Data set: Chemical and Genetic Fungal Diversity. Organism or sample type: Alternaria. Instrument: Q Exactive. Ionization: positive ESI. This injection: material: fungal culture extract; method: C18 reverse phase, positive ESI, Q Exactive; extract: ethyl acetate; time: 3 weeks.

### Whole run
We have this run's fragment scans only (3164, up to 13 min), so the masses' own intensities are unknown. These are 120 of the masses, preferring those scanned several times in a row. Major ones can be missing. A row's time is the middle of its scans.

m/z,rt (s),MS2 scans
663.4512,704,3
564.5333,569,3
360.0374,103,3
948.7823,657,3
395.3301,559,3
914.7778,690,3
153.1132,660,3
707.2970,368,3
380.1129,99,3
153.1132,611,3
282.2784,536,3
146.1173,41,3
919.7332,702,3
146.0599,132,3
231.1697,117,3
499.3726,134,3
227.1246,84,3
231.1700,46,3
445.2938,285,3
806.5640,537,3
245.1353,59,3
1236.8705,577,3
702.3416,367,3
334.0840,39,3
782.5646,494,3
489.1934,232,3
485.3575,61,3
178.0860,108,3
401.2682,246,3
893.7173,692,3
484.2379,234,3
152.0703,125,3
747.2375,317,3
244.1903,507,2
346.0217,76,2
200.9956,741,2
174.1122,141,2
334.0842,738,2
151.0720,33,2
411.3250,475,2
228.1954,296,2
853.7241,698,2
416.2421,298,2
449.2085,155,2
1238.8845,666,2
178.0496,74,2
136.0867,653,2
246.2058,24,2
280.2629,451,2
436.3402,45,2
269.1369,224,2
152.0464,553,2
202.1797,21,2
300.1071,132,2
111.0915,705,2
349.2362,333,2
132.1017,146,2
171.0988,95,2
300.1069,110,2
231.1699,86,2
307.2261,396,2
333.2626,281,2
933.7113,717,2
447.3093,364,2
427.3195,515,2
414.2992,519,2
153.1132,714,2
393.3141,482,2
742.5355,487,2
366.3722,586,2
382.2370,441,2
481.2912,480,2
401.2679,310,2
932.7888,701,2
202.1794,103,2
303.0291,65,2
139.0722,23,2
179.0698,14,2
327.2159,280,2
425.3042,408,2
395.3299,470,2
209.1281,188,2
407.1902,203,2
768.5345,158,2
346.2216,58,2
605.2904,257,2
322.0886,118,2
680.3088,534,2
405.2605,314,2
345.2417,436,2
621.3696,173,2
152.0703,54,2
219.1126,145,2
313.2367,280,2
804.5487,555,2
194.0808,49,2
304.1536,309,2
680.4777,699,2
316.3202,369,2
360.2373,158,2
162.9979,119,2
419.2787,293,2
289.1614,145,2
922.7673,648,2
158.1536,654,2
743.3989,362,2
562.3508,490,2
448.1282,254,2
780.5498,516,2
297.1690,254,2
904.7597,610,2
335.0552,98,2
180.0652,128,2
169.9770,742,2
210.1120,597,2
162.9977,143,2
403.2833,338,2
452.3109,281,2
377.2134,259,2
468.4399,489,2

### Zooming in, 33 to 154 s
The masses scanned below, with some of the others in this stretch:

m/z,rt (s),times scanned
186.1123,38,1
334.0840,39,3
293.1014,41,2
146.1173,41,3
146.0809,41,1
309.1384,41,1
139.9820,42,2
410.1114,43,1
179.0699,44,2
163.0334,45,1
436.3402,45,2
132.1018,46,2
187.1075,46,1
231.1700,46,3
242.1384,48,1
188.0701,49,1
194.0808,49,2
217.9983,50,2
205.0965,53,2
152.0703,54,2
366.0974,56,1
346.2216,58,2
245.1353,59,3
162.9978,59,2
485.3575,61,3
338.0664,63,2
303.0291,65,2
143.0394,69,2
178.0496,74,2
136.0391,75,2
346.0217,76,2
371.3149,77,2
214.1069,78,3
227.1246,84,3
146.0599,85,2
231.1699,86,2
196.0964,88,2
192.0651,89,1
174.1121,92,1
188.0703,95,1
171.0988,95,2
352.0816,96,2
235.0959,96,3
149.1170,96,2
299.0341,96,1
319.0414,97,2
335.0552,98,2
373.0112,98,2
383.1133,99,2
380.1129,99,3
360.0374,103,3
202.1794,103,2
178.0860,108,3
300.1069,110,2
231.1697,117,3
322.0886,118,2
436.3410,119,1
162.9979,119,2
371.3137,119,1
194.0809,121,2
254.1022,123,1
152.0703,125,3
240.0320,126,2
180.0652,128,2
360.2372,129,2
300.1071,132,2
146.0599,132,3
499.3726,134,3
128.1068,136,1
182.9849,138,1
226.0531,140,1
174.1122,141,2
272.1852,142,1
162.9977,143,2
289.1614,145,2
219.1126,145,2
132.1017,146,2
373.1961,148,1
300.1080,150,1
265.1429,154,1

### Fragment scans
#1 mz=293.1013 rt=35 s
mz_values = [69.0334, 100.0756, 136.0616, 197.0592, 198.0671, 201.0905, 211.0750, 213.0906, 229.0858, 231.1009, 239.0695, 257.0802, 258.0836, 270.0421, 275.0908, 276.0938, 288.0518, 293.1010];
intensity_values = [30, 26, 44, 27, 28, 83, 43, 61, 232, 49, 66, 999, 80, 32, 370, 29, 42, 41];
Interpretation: [M+H]+ of Altenuene (C15H16O6); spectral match. COc1cc(O)c2c(c1)C1=CC(O)C(O)CC1(C)OC2=O.
Fragment ions:
  69.0334: C4H5O+
  197.0592: C13H9O2+
  201.0905: C13H13O2+ (loss of C2H4O4)
  211.0750: C14H11O2+
  213.0906: C14H13O2+ (loss of CH4O4)
  229.0858: C14H13O3+ (loss of CH2O2 + H2O)
  231.1009: C14H15O3+ (loss of CH2O3)
  239.0695: C15H11O3+ (loss of 3 H2O)
  257.0802: C15H13O4+ (loss of 2 H2O)
  275.0908: C15H15O5+ (loss of H2O)
  293.1010: C15H17O6+ precursor

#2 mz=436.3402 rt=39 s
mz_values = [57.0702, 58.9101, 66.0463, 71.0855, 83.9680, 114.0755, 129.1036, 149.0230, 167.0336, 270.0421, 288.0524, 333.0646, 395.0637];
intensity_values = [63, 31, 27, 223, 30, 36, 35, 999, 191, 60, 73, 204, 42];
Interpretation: Likely formula C26H42O4 ([M+NH4]+, ion C26H46NO4+). Likely class: Benzene and substituted derivatives.
Fragment ions:
  57.0702: C4H9+
  71.0855: C5H11+
  149.0230: C8H5O3+
  167.0336: C8H7O4+
Candidates for C26H42O4 [M+NH4]+, with the chance of each:
  11% Dinonyl phthalate, CCCCCCCCCOC(=O)c1ccccc1C(=O)OCCCCCCCCC
  5% Octyl decyl phthalate, CCCCCCCCCCOC(=O)c1ccccc1C(=O)OCCCCCCCC
  4% 1-O-heptyl 2-O-undecyl benzene-1,2-dicarboxylate, CCCCCCCCCCCOC(=O)c1ccccc1C(=O)OCCCCCCC
  3% bis(2-ethylheptyl) benzene-1,2-dicarboxylate, CCCCCC(CC)COC(=O)c1ccccc1C(=O)OCC(CC)CCCCC
  77% something else

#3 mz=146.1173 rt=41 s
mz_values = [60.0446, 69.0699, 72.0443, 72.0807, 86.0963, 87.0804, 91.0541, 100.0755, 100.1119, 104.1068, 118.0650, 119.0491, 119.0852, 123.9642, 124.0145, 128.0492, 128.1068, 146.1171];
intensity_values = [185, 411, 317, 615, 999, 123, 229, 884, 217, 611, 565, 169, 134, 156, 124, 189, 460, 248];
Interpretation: The ion is C7H16NO2+.
Fragment ions:
  60.0446: C2H6NO+ (loss of C5H10O)
  69.0699: C5H9+ (loss of C2H7NO2)
  72.0443: C3H6NO+ (loss of C4H10O)
  72.0807: C4H10N+ (loss of C3H6O2)
  86.0963: C5H12N+ (loss of C2H4O2)
  87.0804: C5H11O+ (loss of C2H5NO)
  100.0755: C5H10NO+ (loss of C2H6O)
  100.1119: C6H14N+ (loss of CH2O2)
  104.1068: C5H14NO+ (loss of C2H2O)
  128.1068: C7H14NO+ (loss of H2O)
  146.1171: C7H16NO2+ precursor

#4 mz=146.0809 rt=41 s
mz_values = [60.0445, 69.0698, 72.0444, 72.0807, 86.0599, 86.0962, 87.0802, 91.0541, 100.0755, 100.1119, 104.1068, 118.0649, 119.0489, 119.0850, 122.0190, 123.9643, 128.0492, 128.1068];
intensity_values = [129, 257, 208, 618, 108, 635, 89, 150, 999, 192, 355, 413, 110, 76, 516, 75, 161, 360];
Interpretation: Likely formula C6H11NO3 ([M+H]+, ion C6H12NO3+).
Fragment ions:
  60.0445: C2H6NO+ (loss of C4H6O2)
  69.0698: C5H9+ (loss of CH3NO3)
  72.0444: C3H6NO+ (loss of C3H6O2)
  72.0807: C4H10N+ (loss of C2H2O3)
  86.0599: C4H8NO+ (loss of C2H4O2)
  87.0802: C5H11O+ (loss of CHNO2)
  100.0755: C5H10NO+ (loss of CH2O2)
Candidates for C6H11NO3 [M+H]+, with the chance of each:
  48% 2-formamido-3-methylbutanoic acid, CC(C)C(NC=O)C(=O)O
  52% something else

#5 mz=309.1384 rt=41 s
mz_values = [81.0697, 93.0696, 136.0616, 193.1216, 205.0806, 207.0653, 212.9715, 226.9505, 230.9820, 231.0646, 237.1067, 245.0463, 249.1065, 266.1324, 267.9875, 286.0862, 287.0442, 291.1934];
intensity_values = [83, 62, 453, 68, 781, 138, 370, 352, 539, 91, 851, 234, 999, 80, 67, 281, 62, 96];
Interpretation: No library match. No confident formula. Fragments with one fitting formula: 136.0616 C5H6N5+, 93.0696 C7H9+, 81.0697 C6H9+.

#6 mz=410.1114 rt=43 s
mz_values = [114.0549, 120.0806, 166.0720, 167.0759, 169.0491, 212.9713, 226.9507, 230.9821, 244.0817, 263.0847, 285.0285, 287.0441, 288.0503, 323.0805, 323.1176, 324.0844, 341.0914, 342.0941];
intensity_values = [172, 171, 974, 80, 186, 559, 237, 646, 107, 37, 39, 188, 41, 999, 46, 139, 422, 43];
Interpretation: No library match. Candidate ion formulas, none certain: C16H20N5O6S+ 0.19. Fragments with one fitting formula: 169.0491 C8H9O4+, 166.0720 C6H8N5O+, 120.0806 C8H10N+, 114.0549 C5H8NO2+.

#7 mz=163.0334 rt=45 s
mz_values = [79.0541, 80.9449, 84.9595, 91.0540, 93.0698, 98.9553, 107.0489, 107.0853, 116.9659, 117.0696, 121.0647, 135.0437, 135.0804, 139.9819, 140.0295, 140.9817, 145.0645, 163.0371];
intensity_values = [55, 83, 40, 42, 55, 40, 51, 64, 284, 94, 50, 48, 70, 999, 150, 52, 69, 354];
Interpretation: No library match. No confident formula.

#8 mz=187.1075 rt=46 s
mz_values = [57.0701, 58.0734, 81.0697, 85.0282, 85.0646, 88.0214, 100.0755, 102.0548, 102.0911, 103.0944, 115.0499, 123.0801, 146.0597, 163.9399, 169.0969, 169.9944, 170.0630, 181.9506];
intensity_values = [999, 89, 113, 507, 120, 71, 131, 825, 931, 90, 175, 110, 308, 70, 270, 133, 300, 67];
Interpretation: Best ion formula, uncertain: C8H15N2O3+.
Fragment ions:
  57.0701: C4H9+ (loss of C4H6N2O3)
  81.0697: C6H9+ (loss of C2H6N2O3)
  85.0282: C4H5O2+ (loss of C4H10N2O)
  85.0646: C5H9O+ (loss of C3H6N2O2)
  100.0755: C5H10NO+ (loss of C3H5NO2)
  102.0548: C4H8NO2+ (loss of C4H7NO)
  102.0911: C5H12NO+ (loss of C3H3NO2)
  115.0499: C4H7N2O2+ (loss of C4H8O)
  169.0969: C8H13N2O2+ (loss of H2O)

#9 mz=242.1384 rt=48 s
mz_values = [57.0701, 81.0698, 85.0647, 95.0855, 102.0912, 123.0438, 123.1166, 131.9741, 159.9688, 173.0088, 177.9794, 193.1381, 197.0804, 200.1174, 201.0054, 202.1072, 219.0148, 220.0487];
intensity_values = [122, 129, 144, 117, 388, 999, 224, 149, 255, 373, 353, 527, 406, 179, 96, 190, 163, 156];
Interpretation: The ion is C12H20NO4+.
Fragment ions:
  57.0701: C4H9+ (loss of C8H11NO4)
  81.0698: C6H9+ (loss of C6H11NO4)
  85.0647: C5H9O+ (loss of C7H11NO3)
  95.0855: C7H11+ (loss of C5H9NO4)
  123.0438: C7H7O2+ (loss of C5H13NO2)
  123.1166: C9H15+ (loss of C3H5NO4)
  197.0804: C10H13O4+ (loss of C2H7N)
  202.1072: C9H16NO4+ (loss of C3H4)

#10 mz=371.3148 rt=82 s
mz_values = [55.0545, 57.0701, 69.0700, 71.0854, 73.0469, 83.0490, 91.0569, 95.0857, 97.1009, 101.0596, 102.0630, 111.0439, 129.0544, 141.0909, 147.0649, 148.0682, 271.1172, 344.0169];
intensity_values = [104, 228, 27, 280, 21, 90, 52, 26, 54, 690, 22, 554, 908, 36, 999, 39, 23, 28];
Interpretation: Di(2-ethylhexyl) adipate, C22H42O4, [M+H]+, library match (level 2). SMILES CCCCC(CC)COC(=O)CCCCC(=O)OCC(CC)CCCC.
Fragment ions:
  55.0545: C4H7+
  57.0701: C4H9+
  71.0854: C5H11+
  83.0490: C5H7O+
  101.0596: C5H9O2+
  111.0439: C6H7O2+
  129.0544: C6H9O3+
  147.0649: C6H11O4+

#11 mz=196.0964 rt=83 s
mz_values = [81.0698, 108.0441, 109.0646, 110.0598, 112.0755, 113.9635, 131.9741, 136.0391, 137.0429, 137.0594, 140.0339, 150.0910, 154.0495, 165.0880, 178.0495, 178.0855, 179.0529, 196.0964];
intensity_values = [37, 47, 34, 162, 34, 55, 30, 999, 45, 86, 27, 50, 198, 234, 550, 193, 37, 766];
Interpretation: The ion is C10H14NO3+.
Fragment ions:
  108.0441: C6H6NO+ (loss of C4H8O2)
  110.0598: C6H8NO+ (loss of C4H6O2)
  136.0391: C7H6NO2+ (loss of C3H8O)
  137.0594: C8H9O2+ (loss of C2H5NO)
  150.0910: C9H12NO+ (loss of CH2O2)
  154.0495: C7H8NO3+ (loss of C3H6)
  178.0855: C10H12NO2+ (loss of H2O)
  196.0964: C10H14NO3+ precursor

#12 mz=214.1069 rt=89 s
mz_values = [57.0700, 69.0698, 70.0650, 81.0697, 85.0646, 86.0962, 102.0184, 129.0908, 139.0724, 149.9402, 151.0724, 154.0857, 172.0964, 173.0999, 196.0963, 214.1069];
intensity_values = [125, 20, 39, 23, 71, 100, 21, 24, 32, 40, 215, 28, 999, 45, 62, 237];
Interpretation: The ion is C10H16NO4+.
Fragment ions:
  57.0700: C4H9+ (loss of C6H7NO4)
  85.0646: C5H9O+ (loss of C5H7NO3)
  86.0962: C5H12N+ (loss of C5H4O4)
  172.0964: C8H14NO3+ (loss of C2H2O)
  196.0963: C10H14NO3+ (loss of H2O)
  214.1069: C10H16NO4+ precursor

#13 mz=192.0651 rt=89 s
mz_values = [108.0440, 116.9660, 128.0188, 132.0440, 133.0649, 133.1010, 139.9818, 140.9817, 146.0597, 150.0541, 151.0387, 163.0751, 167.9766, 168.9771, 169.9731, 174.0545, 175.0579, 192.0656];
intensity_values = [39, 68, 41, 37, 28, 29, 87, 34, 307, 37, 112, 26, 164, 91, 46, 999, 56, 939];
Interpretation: The ion is C10H10NO3+.
Fragment ions:
  146.0597: C9H8NO+ (loss of CH2O2)
  151.0387: C8H7O3+ (loss of C2H3N)
  174.0545: C10H8NO2+ (loss of H2O)
  192.0656: C10H10NO3+ precursor

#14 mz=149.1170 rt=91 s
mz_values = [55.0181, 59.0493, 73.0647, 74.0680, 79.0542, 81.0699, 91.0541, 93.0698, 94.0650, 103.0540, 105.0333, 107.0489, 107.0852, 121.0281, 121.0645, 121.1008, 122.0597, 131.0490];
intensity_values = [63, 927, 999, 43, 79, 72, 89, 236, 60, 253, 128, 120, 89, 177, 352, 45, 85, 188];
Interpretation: Likely formula C7H16O3 ([M+H]+, ion C7H17O3+). Likely class: Organooxygen compounds.
Fragment ions:
  55.0181: C3H3O+
  59.0493: C3H7O+ (loss of C4H10O2)
  73.0647: C4H9O+ (loss of C3H8O2)
  79.0542: C6H7+
  81.0699: C6H9+

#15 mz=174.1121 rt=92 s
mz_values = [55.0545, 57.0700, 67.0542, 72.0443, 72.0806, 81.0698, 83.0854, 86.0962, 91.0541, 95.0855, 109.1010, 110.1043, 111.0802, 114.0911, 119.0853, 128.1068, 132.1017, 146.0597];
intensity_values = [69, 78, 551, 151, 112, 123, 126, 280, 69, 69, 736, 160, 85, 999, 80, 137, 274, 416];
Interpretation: Likely formula C8H15NO3 ([M+H]+, ion C8H16NO3+).
Fragment ions:
  55.0545: C4H7+ (loss of C4H9NO3)
  57.0700: C4H9+ (loss of C4H7NO3)
  67.0542: C5H7+ (loss of C3H9NO3)
  72.0443: C3H6NO+ (loss of C5H10O2)
  72.0806: C4H10N+ (loss of C4H6O3)
  81.0698: C6H9+ (loss of C2H7NO3)
  83.0854: C6H11+ (loss of C2H5NO3)
  86.0962: C5H12N+ (loss of C3H4O3)
  91.0541: C7H7+
  95.0855: C7H11+ (loss of CH5NO3)
  111.0802: C7H11O+ (loss of CH5NO2)
  114.0911: C6H12NO+ (loss of C2H4O2)
  128.1068: C7H14NO+ (loss of CH2O2)
  132.1017: C6H14NO2+ (loss of C2H2O)

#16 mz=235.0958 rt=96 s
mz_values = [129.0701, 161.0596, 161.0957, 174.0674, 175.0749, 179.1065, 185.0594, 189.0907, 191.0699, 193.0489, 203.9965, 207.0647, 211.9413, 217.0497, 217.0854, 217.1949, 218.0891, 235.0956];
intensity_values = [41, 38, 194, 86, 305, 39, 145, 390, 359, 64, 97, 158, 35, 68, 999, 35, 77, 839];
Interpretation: Likely formula C13H14O4 ([M+H]+, ion C13H15O4+).
Fragment ions:
  129.0701: C10H9+ (loss of C3H6O4)
  161.0957: C11H13O+ (loss of C2H2O3)
  175.0749: C11H11O2+ (loss of C2H4O2)
  185.0594: C12H9O2+
  189.0907: C12H13O2+ (loss of CH2O2)
  191.0699: C11H11O3+ (loss of C2H4O)
  193.0489: C10H9O4+ (loss of C3H6)
  207.0647: C11H11O4+ (loss of C2H4)
  217.0854: C13H13O3+ (loss of H2O)
  235.0956: C13H15O4+ precursor

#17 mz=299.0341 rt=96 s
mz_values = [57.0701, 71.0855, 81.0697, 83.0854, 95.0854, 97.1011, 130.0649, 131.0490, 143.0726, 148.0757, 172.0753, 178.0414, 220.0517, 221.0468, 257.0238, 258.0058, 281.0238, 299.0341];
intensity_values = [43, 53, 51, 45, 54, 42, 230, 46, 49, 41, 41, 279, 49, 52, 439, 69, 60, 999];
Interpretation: The ion is C13H13Cl2N2O2+.
Fragment ions:
  57.0701: C4H9+
  71.0855: C5H11+
  81.0697: C6H9+
  83.0854: C6H11+
  95.0854: C7H11+
  130.0649: C9H8N+ (loss of C4H5Cl2NO2)
  131.0490: C9H7O+ (loss of C4H6Cl2N2O)
  143.0726: C10H9N+•
  148.0757: C9H10NO+ (loss of C4H3Cl2NO)
  172.0753: C11H10NO+ (loss of C2H3Cl2NO)
  178.0414: C10H9ClN+ (loss of C3H4ClNO2)
  220.0517: C12H11ClNO+ (loss of CH2ClNO)
  221.0468: C11H10ClN2O+ (loss of C2H3ClO)
  257.0238: C11H11Cl2N2O+ (loss of C2H2O)
  281.0238: C13H11Cl2N2O+ (loss of H2O)
  299.0341: C13H13Cl2N2O2+ precursor

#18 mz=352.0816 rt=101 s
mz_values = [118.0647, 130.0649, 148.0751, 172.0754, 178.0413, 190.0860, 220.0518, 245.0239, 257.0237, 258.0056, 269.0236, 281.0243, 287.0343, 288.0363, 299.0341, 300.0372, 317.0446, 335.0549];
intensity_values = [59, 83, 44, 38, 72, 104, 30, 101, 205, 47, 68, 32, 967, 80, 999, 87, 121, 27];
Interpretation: Tentatively CC(=O)Nc1ccc(C(O)C(CO)NC(=O)C(Cl)Cl)cc1 (C13H16Cl2N2O4, [M+NH4]+). Likely class: Benzene and substituted derivatives.
Fragment ions:
  118.0647: C8H8N+
  130.0649: C9H8N+
  148.0751: C9H10NO+
  178.0413: C10H9ClN+
  190.0860: C11H12NO2+
  245.0239: C10H11Cl2N2O+ (loss of C3H9NO3)
  257.0237: C11H11Cl2N2O+
  269.0236: C12H11Cl2N2O+
  287.0343: C12H13Cl2N2O2+
  299.0341: C13H13Cl2N2O2+ (loss of 2 H2O + NH3)
  317.0446: C13H15Cl2N2O3+ (loss of H2O + NH3)
Candidates for C13H16Cl2N2O4 [M+NH4]+, with the chance of each:
  67% CC(=O)Nc1ccc(C(O)C(CO)NC(=O)C(Cl)Cl)cc1
  3% CC(=O)Nc1cccc(C(O)C(CO)NC(=O)C(Cl)Cl)c1 (in silico)
  30% something else

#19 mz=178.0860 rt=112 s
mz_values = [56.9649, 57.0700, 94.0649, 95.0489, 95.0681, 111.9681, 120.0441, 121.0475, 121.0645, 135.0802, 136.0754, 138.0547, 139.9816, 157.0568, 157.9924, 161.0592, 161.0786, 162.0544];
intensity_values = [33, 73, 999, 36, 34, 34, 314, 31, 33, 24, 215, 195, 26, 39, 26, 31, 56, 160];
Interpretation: Likely formula C10H11NO2 ([M+H]+, ion C10H12NO2+).
Fragment ions:
  57.0700: C4H9+ (loss of C6H3NO2)
  94.0649: C6H8N+ (loss of C4H4O2)
  120.0441: C7H6NO+ (loss of C3H6O)
  136.0754: C8H10NO+ (loss of C2H2O)
  138.0547: C7H8NO2+ (loss of C3H4)
  162.0544: C9H8NO2+ (loss of CH4)

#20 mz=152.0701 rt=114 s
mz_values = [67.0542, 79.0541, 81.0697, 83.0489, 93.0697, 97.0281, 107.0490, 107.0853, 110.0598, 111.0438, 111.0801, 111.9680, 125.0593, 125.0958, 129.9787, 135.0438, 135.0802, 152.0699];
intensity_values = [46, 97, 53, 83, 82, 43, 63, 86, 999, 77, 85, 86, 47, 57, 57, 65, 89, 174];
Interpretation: Likely formula C8H9NO2 ([M+H]+, ion C8H10NO2+).
Fragment ions:
  67.0542: C5H7+ (loss of C3H3NO2)
  79.0541: C6H7+ (loss of C2H3NO2)
  81.0697: C6H9+ (loss of C2HNO2)
  83.0489: C5H7O+ (loss of C3H3NO)
  93.0697: C7H9+ (loss of CHNO2)
  97.0281: C5H5O2+ (loss of C3H5N)
  107.0490: C7H7O+ (loss of CH3NO)
  110.0598: C6H8NO+ (loss of C2H2O)
  111.0438: C6H7O2+ (loss of C2H3N)
  125.0593: C7H9O2+ (loss of HCN)
  135.0438: C8H7O2+ (loss of NH3)
  152.0699: C8H10NO2+ precursor
Candidates for C8H9NO2 [M+H]+, with the chance of each:
  35% Acetaminophen, CC(=O)Nc1ccc(O)cc1
  4% 3-Acetamidophenol, CC(=O)Nc1cccc(O)c1
  61% something else

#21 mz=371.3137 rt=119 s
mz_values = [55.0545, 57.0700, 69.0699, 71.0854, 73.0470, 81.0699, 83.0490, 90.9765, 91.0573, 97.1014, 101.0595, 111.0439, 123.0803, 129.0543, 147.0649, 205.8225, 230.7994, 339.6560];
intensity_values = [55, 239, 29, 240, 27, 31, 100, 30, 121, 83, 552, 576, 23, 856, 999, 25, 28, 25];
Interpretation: [M+H]+, C22H42O4, O(CC(CC)CCCC)C(=O)CCCCC(=O)OCC(CC)CCCC, Di(2-ethylhexyl) adipate [level 2] A positional isomer or stereoisomer could give the same spectrum. (Lipids and lipid-like molecules / Fatty Acyls).
Fragment ions:
  55.0545: C4H7+
  57.0700: C4H9+
  71.0854: C5H11+
  83.0490: C5H7O+
  101.0595: C5H9O2+
  111.0439: C6H7O2+
  129.0543: C6H9O3+
  147.0649: C6H11O4+

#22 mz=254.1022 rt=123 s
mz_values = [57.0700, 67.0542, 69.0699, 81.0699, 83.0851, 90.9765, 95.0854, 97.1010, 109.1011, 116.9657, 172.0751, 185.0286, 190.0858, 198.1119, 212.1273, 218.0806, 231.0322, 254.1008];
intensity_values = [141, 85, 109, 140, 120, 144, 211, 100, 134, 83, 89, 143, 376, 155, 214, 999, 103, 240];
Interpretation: The ion is C12H16NO5+.
Fragment ions:
  57.0700: C4H9+ (loss of C8H7NO5)
  67.0542: C5H7+ (loss of C7H9NO5)
  69.0699: C5H9+ (loss of C7H7NO5)
  81.0699: C6H9+ (loss of C6H7NO5)
  83.0851: C6H11+ (loss of C6H5NO5)
  95.0854: C7H11+ (loss of C5H5NO5)
  97.1010: C7H13+ (loss of C5H3NO5)
  109.1011: C8H13+ (loss of C4H3NO5)
  172.0751: C11H10NO+
  190.0858: C11H12NO2+ (loss of CH2O2 + H2O)
  198.1119: C10H16NO3+ (loss of C2O2)
  218.0806: C12H12NO3+ (loss of 2 H2O)
  254.1008: C12H16NO5+ precursor
Candidates for C12H15NO5 [M+H]+, with the chance of each:
  12% O=Cc1ccc2n1CC1(CC(O)C(O)CO1)OC2
  88% something else

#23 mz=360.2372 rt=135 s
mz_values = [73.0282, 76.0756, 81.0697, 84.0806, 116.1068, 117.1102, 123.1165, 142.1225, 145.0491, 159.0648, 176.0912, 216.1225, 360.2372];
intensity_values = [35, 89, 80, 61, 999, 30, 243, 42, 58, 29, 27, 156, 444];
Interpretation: Likely formula C18H33NO6 ([M+H]+, ion C18H34NO6+).
Fragment ions:
  76.0756: C3H10NO+
  81.0697: C6H9+
  84.0806: C5H10N+
  116.1068: C6H14NO+
  123.1165: C9H15+
  142.1225: C8H16NO+
  145.0491: C6H9O4+
  216.1225: C10H18NO4+ (loss of C8H16O2)
  360.2372: C18H34NO6+ precursor

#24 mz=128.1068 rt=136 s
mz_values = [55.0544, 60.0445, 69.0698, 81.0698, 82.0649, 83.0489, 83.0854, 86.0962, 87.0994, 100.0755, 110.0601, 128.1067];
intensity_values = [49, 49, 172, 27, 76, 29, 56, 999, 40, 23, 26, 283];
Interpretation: The ion is C7H14NO+.
Fragment ions:
  55.0544: C4H7+ (loss of C3H7NO)
  60.0445: C2H6NO+ (loss of C5H8)
  69.0698: C5H9+ (loss of C2H5NO)
  82.0649: C5H8N+ (loss of C2H6O)
  83.0854: C6H11+ (loss of CH3NO)
  86.0962: C5H12N+ (loss of C2H2O)
  128.1067: C7H14NO+ precursor
Candidates, with the chance of each:
  24% 3-Amino-5-methylhexanoic acid, CC(C)CC(N)CC(=O)O as [M+H-H2O]+
  5% 4-butylazetidin-2-one, CCCCC1CC(=O)N1 as [M+H]+
  4% 3-Amino-4-methylhexanoic acid, CCC(C)C(N)CC(=O)O as [M+H-H2O]+
  3% 4-(2-methylpropyl)azetidin-2-one, CC(C)CC1CC(=O)N1 as [M+H]+
  64% something else

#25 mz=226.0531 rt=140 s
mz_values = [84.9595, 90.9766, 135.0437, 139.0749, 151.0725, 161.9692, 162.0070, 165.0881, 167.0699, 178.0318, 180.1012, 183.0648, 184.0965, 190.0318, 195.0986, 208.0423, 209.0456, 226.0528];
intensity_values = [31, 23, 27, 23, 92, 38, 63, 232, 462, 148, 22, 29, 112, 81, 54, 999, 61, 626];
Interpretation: Best ion formula, uncertain: C10H12NO3S+.
Fragment ions:
  167.0699: C9H11O3+ (loss of CHNS)
  178.0318: C9H8NOS+ (loss of CH4O2)
  190.0318: C10H8NOS+ (loss of 2 H2O)
  208.0423: C10H10NO2S+ (loss of H2O)
  226.0528: C10H12NO3S+ precursor

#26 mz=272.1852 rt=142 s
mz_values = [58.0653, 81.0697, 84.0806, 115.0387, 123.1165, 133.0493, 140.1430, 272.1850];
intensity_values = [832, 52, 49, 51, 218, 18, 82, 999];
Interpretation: Likely formula C14H25NO4 ([M+H]+, ion C14H26NO4+). Likely class: Fatty Acyls.
Fragment ions:
  58.0653: C3H8N+
  81.0697: C6H9+ (loss of C8H17NO4)
  84.0806: C5H10N+ (loss of C9H16O4)
  115.0387: C5H7O3+ (loss of C9H19NO)
  123.1165: C9H15+ (loss of C5H11NO4)
  140.1430: C9H18N+ (loss of C5H8O4)
  272.1850: C14H26NO4+ precursor
Candidates for C14H25NO4 [M+H]+, with the chance of each:
  25% COC(=O)CCC(=O)OC1CC(C)(C)NC(C)(C)C1
  23% CC1(C)CC(OC(=O)CCCC(=O)O)CC(C)(C)N1
  4% CC(CC(=O)OC1CC(C)(C)NC(C)(C)C1)C(=O)O
  48% something else

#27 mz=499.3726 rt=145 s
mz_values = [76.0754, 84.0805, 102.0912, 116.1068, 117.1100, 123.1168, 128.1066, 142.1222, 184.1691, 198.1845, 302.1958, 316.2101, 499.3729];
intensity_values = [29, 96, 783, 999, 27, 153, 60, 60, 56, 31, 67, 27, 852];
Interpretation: Likely formula C27H50N2O6 ([M+H]+, ion C27H51N2O6+).
Fragment ions:
  84.0805: C5H10N+
  102.0912: C5H12NO+
  116.1068: C6H14NO+
  123.1168: C9H15+
  128.1066: C7H14NO+
  142.1222: C8H16NO+
  184.1691: C11H22NO+
  302.1958: C15H28NO5+ (loss of C12H23NO)
  499.3729: C27H51N2O6+ precursor

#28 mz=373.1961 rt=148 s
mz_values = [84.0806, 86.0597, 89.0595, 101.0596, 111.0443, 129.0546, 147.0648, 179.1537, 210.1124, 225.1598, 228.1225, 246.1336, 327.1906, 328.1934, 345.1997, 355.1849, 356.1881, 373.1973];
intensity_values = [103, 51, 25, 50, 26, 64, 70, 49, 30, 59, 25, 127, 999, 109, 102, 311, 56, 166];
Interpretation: Likely formula C17H28N2O7 ([M+H]+, ion C17H29N2O7+).
Fragment ions:
  84.0806: C5H10N+
  86.0597: C4H8NO+
  101.0596: C5H9O2+
  129.0546: C6H9O3+
  147.0648: C6H11O4+
  179.1537: C11H19N2+ (loss of C6H10O7)
  225.1598: C12H21N2O2+ (loss of C5H8O5)
  246.1336: C11H20NO5+ (loss of C6H9NO2)
  327.1906: C16H27N2O5+ (loss of CH2O2)
  355.1849: C17H27N2O6+ (loss of H2O)
  373.1973: C17H29N2O7+ precursor

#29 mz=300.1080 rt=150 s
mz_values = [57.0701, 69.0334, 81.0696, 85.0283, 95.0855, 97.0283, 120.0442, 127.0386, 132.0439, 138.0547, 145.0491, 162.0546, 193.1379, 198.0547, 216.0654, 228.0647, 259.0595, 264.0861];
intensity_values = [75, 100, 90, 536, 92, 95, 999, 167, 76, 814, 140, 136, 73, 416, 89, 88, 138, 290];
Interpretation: Likely formula C13H17NO7 ([M+H]+, ion C13H18NO7+).
Fragment ions:
  57.0701: C4H9+
  69.0334: C4H5O+
  81.0696: C6H9+
  85.0283: C4H5O2+
  95.0855: C7H11+
  97.0283: C5H5O2+
  120.0442: C7H6NO+ (loss of C6H12O6)
  127.0386: C6H7O3+ (loss of C7H11NO4)
  132.0439: C8H6NO+ (loss of C5H12O6)
  138.0547: C7H8NO2+ (loss of C6H10O5)
  145.0491: C6H9O4+ (loss of C7H9NO3)
  162.0546: C9H8NO2+ (loss of C4H10O5)
  198.0547: C12H8NO2+
  216.0654: C12H10NO3+
  228.0647: C13H10NO3+
  264.0861: C13H14NO5+ (loss of 2 H2O)
Candidates for C13H17NO7 [M+H]+, with the chance of each:
  38% O=C(O)c1ccccc1NC1OC(CO)C(O)C(O)C1O
  15% anthraniloyl-O-glucose, Nc1ccccc1C(=O)OC1OC(CO)C(O)C(O)C1O
  47% something else

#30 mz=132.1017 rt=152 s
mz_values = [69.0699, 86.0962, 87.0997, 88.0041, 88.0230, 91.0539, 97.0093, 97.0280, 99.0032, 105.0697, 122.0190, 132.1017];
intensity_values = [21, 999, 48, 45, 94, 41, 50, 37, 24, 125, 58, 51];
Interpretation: Likely formula C6H13NO2 ([M+H]+, ion C6H14NO2+). Likely class: Carboxylic acids and derivatives.
Fragment ions:
  86.0962: C5H12N+ (loss of CH2O2)
  132.1017: C6H14NO2+ precursor
Candidates for C6H13NO2 [M+H]+, with the chance of each:
  49% Leucine, CC(C)CC(N)C(=O)O
  8% Isoleucine, CCC(C)C(N)C(=O)O
  3% Norleucine, CCCCC(N)C(=O)O
  40% something else

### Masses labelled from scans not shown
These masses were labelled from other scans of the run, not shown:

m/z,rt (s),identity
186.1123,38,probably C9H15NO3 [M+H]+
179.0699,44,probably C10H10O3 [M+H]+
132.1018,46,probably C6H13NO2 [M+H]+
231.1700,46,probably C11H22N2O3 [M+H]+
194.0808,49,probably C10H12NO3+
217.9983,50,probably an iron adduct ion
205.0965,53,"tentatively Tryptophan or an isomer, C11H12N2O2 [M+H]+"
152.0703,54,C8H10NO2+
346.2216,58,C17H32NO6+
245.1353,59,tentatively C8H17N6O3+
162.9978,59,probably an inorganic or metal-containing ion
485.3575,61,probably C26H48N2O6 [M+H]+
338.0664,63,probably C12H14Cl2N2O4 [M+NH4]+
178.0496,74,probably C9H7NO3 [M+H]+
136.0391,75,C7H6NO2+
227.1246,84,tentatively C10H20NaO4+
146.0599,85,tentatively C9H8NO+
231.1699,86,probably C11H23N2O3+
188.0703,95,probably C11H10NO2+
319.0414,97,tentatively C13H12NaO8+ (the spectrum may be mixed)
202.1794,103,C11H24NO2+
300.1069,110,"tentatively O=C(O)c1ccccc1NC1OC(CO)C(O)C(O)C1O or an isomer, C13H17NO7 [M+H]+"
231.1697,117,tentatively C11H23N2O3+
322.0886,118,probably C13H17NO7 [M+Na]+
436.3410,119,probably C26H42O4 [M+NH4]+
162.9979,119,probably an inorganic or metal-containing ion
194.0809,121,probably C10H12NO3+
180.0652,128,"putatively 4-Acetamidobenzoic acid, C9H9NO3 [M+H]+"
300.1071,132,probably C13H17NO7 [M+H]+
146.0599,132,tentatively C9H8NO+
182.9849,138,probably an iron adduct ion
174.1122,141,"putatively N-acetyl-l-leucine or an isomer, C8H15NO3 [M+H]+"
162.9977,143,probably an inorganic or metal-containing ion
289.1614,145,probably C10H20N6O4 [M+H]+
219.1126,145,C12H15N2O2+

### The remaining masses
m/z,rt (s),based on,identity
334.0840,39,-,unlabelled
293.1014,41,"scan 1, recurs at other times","putatively Altenuene, C15H16O6 [M+H]+ (perhaps background, or a peak's tail)"
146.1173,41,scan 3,C7H16NO2+
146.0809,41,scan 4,probably C6H11NO3 [M+H]+
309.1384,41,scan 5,unlabelled
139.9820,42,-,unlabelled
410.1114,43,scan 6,unlabelled
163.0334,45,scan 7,unlabelled
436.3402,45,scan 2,probably C26H42O4 [M+NH4]+
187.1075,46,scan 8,tentatively C8H15N2O3+
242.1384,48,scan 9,C12H20NO4+
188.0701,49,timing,probably [M+H-NH3]+ of the molecule that gives 205.0965 (tentatively Tryptophan or an isomer)
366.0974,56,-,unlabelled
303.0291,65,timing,probably [M+H-H2O]+ of the molecule that gives 338.0664 (C12H14Cl2N2O4)
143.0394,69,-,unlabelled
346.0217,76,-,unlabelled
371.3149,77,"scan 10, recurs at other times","putatively Di(2-ethylhexyl) adipate, C22H42O4 [M+H]+, usually a lab contaminant (perhaps background, or a peak's tail)"
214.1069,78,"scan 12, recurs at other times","C10H16NO4+ (perhaps background, or a peak's tail)"
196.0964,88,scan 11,C10H14NO3+
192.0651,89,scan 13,C10H10NO3+
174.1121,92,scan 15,probably C8H15NO3 [M+H]+
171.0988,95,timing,probably [M+Na]+ of the molecule that gives 149.1170 (C7H16O3)
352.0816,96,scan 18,"tentatively CC(=O)Nc1ccc(C(O)C(CO)NC(=O)C(Cl)Cl)cc1, C13H16Cl2N2O4 [M+NH4]+"
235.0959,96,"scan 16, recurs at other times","probably C13H14O4 [M+H]+ (perhaps background, or a peak's tail)"
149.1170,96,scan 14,probably C7H16O3 [M+H]+
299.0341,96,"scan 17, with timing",probably [M+H-2H2O]+ of the molecule that gives 352.0816 (tentatively CC(=O)Nc1ccc(C(O)C(CO)NC(=O)C(Cl)Cl)cc1)
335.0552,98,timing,probably [M+H]+ of the molecule that gives 352.0816 (tentatively CC(=O)Nc1ccc(C(O)C(CO)NC(=O)C(Cl)Cl)cc1)
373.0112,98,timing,probably [M+K]+ of the molecule that gives 352.0816 (tentatively CC(=O)Nc1ccc(C(O)C(CO)NC(=O)C(Cl)Cl)cc1)
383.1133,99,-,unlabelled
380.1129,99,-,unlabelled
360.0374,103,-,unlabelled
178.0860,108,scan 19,probably C10H11NO2 [M+H]+
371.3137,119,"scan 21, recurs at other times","putatively Di(2-ethylhexyl) adipate, C22H42O4 [M+H]+, usually a lab contaminant (perhaps background, or a peak's tail)"
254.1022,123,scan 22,C12H16NO5+
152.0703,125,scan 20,probably C8H9NO2 [M+H]+
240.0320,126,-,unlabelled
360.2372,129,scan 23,probably C18H33NO6 [M+H]+
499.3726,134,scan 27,probably C27H50N2O6 [M+H]+
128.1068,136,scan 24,C7H14NO+
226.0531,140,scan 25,tentatively C10H12NO3S+
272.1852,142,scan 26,probably C14H25NO4 [M+H]+
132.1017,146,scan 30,probably C6H13NO2 [M+H]+
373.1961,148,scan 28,probably C17H28N2O7 [M+H]+
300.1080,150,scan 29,probably C13H17NO7 [M+H]+
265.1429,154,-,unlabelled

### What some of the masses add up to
- At 53 s, 2 masses probably come from one molecule, tentatively Tryptophan or an isomer (C11H12N2O2): 205.0965 [M+H]+ and 188.0701 [M+H-NH3]+.
- At 63 s, 2 masses probably come from one molecule, C12H14Cl2N2O4: 338.0664 [M+NH4]+ and 303.0291 [M+H-H2O]+.
- At 96 s, 4 masses probably come from one molecule, tentatively CC(=O)Nc1ccc(C(O)C(CO)NC(=O)C(Cl)Cl)cc1 (C13H16Cl2N2O4): 352.0816 [M+NH4]+, 335.0552 [M+H]+, 373.0112 [M+K]+ and 299.0341 [M+H-2H2O]+.
- At 96 s, 2 masses probably come from one molecule, C7H16O3: 149.1170 [M+H]+ and 171.0988 [M+Na]+.